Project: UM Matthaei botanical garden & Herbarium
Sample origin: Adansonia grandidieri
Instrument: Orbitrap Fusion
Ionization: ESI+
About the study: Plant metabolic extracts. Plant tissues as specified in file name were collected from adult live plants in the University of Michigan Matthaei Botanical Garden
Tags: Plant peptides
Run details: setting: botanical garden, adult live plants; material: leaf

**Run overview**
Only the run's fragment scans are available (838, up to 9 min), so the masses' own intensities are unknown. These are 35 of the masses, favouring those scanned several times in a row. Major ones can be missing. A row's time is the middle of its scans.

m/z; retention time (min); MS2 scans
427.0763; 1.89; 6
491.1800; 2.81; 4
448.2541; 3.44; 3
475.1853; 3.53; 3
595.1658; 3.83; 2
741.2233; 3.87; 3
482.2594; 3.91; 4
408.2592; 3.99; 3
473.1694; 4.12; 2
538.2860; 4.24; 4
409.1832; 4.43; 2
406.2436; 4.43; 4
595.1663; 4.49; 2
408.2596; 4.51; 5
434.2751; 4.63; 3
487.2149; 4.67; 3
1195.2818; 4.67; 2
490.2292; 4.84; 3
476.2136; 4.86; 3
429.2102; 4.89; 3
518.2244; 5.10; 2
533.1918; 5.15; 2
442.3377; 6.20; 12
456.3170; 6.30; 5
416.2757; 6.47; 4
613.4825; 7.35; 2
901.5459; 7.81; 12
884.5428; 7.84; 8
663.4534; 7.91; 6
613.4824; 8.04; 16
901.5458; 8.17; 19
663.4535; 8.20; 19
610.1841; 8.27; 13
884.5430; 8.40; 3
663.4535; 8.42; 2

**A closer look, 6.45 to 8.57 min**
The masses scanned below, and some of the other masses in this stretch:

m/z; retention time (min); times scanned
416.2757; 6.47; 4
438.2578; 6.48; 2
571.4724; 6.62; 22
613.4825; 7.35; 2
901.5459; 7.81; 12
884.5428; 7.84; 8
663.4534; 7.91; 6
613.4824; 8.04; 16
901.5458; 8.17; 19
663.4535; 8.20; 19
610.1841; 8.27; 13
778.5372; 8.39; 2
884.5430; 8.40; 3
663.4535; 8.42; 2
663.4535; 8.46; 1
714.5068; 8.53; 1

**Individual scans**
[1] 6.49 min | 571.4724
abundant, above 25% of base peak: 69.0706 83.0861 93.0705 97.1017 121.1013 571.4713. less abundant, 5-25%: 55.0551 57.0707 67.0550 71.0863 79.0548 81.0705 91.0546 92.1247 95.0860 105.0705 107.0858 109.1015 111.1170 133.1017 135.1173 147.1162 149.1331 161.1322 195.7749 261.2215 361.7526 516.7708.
Ion formula C37H63O4+; adduct and structure open. (p = 0.99). Likely class: Glycerolipids.
Assigned peaks:
  571.4713 C37H63O4+ (precursor)
  261.2215 C18H29O+
  161.1322 C12H17+
  149.1331 C11H17+
  147.1162 C11H15+
  135.1173 C10H15+
  133.1017 C10H13+
  121.1013 C9H13+
  111.1170 C8H15+
  109.1015 C8H13+
  107.0858 C8H11+
  105.0705 C8H9+
  97.1017 C7H13+
  95.0860 C7H11+
  93.0705 C7H9+
  91.0546 C7H7+
  83.0861 C6H11+
  81.0705 C6H9+
  79.0548 C6H7+
  71.0863 C5H11+
  69.0706 C5H9+
  67.0550 C5H7+
  57.0707 C4H9+
  55.0551 C4H7+

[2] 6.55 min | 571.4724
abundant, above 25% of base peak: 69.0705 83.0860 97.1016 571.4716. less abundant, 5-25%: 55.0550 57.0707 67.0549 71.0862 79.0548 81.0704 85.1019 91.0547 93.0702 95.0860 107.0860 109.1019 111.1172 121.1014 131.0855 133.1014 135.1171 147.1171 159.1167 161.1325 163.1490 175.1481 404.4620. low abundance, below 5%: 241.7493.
Ion formula C37H63O4+; adduct and structure open. (p = 0.99). Likely class: Glycerolipids.
Assigned peaks:
  571.4716 C37H63O4+ (precursor)
  175.1481 C13H19+
  163.1490 C12H19+
  161.1325 C12H17+
  159.1167 C12H15+
  147.1171 C11H15+
  135.1171 C10H15+
  133.1014 C10H13+
  131.0855 C10H11+
  121.1014 C9H13+
  111.1172 C8H15+
  109.1019 C8H13+
  107.0860 C8H11+
  97.1016 C7H13+
  95.0860 C7H11+
  93.0702 C7H9+
  91.0547 C7H7+
  85.1019 C6H13+
  83.0860 C6H11+
  81.0704 C6H9+
  79.0548 C6H7+
  71.0862 C5H11+
  69.0705 C5H9+
  67.0549 C5H7+
  57.0707 C4H9+
  55.0550 C4H7+

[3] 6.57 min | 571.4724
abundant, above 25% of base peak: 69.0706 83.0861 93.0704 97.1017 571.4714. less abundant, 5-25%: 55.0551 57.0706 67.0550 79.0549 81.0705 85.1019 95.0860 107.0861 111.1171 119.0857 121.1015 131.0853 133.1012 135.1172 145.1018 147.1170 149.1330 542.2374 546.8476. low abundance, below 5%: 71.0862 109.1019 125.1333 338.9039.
Ion formula C37H63O4+; adduct and structure open. (p = 0.99). Likely class: Glycerolipids.
Assigned peaks:
  571.4714 C37H63O4+ (precursor)
  149.1330 C11H17+
  147.1170 C11H15+
  145.1018 C11H13+
  135.1172 C10H15+
  133.1012 C10H13+
  131.0853 C10H11+
  125.1333 C9H17+
  121.1015 C9H13+
  119.0857 C9H11+
  111.1171 C8H15+
  109.1019 C8H13+
  107.0861 C8H11+
  97.1017 C7H13+
  95.0860 C7H11+
  93.0704 C7H9+
  85.1019 C6H13+
  83.0861 C6H11+
  81.0705 C6H9+
  79.0549 C6H7+
  71.0862 C5H11+
  69.0706 C5H9+
  67.0550 C5H7+
  57.0706 C4H9+
  55.0551 C4H7+

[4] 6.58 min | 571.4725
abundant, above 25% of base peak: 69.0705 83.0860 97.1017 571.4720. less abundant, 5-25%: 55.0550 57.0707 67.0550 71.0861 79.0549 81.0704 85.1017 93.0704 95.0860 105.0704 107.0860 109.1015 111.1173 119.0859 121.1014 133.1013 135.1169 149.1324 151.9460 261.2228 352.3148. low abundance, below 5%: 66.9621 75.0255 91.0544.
Ion formula C37H63O4+; adduct and structure open. (p = 0.99). Likely class: Glycerolipids.
Assigned peaks:
  571.4720 C37H63O4+ (precursor)
  261.2228 C18H29O+
  149.1324 C11H17+
  135.1169 C10H15+
  133.1013 C10H13+
  121.1014 C9H13+
  119.0859 C9H11+
  111.1173 C8H15+
  109.1015 C8H13+
  107.0860 C8H11+
  105.0704 C8H9+
  97.1017 C7H13+
  95.0860 C7H11+
  93.0704 C7H9+
  91.0544 C7H7+
  85.1017 C6H13+
  83.0860 C6H11+
  81.0704 C6H9+
  79.0549 C6H7+
  71.0861 C5H11+
  69.0705 C5H9+
  67.0550 C5H7+
  57.0707 C4H9+
  55.0550 C4H7+

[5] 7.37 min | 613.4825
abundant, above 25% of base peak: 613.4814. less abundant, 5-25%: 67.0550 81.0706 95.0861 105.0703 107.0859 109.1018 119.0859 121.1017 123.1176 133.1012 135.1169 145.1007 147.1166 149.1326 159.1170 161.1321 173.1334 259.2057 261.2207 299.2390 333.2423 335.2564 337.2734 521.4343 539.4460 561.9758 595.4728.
Ion formula C39H65O5+; adduct and structure open. (p = 1.00). Likely class: Glycerolipids.
Assigned peaks:
  613.4814 C39H65O5+ (precursor)
  595.4728 C39H63O4+
  539.4460 C36H59O3+
  521.4343 C36H57O2+
  337.2734 C21H37O3+
  333.2423 C21H33O3+
  261.2207 C18H29O+
  259.2057 C18H27O+
  173.1334 C13H17+
  161.1321 C12H17+
  159.1170 C12H15+
  149.1326 C11H17+
  147.1166 C11H15+
  145.1007 C11H13+
  135.1169 C10H15+
  133.1012 C10H13+
  123.1176 C9H15+
  121.1017 C9H13+
  119.0859 C9H11+
  109.1018 C8H13+
  107.0859 C8H11+
  105.0703 C8H9+
  95.0861 C7H11+
  81.0706 C6H9+
  67.0550 C5H7+

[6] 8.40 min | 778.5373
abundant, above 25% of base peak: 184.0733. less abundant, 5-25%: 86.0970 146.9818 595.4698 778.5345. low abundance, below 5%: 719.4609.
Ion formula C42H78NNaO8P+; adduct and structure open. (p = 0.97). Likely class: Glycerophospholipids.
Assigned peaks:
  778.5345 C42H78NNaO8P+ (precursor)
  719.4609 C39H69NaO8P+
  146.9818 C2H5NaO4P+
  86.0970 C5H12N+

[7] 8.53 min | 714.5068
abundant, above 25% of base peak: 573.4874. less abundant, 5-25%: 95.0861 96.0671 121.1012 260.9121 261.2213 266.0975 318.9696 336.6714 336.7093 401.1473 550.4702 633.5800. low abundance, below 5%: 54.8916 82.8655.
PE 34:3, C39H72NO8P, [M+H]+; phosphatidylethanolamine by its class-specific fragments.
Assigned peaks:
  573.4874 C37H65O4+
  261.2213 C18H29O+
  121.1012 C9H13+
  95.0861 C7H11+

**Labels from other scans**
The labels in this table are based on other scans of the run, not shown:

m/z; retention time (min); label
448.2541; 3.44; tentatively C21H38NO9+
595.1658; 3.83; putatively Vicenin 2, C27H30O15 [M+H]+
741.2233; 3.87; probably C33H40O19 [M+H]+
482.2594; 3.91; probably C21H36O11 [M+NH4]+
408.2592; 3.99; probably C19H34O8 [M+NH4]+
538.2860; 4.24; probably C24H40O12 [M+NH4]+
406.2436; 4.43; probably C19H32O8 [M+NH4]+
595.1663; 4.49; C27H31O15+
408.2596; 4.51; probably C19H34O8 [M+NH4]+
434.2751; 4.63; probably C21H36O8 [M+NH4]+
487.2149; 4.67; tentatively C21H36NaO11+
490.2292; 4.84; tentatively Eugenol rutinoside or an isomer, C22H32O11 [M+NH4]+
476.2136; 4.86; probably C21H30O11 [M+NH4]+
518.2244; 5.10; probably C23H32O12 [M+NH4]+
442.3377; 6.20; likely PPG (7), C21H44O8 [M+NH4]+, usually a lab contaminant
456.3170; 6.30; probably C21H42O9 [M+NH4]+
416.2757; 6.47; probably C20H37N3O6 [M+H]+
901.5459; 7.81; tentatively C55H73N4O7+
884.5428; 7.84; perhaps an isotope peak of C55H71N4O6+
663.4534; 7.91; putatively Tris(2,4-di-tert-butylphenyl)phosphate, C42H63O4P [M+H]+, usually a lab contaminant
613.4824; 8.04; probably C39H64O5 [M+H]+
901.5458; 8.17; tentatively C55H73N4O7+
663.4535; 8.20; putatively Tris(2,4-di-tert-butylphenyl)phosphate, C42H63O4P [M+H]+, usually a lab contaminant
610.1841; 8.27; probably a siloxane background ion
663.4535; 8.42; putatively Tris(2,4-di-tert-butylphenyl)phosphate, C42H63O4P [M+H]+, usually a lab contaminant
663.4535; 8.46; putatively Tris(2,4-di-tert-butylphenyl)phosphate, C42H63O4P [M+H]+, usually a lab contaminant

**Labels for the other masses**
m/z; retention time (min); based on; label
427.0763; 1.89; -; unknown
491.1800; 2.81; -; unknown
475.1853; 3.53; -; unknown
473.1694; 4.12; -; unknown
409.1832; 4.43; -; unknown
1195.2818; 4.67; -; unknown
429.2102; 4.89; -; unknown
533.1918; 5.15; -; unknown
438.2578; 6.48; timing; probably [M+Na]+ of the molecule that gives 416.2757 (C20H37N3O6)
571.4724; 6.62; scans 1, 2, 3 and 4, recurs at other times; C37H63O4+ (perhaps background, or a peak's tail)
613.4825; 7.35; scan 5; C39H65O5+
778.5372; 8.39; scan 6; C42H78NNaO8P+
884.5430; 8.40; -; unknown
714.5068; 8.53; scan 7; PE 34:3, C39H72NO8P [M+H]+

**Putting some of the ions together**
- At 6.47 min, 2 masses probably come from one molecule, C20H37N3O6: 416.2757 [M+H]+ and 438.2578 [M+Na]+.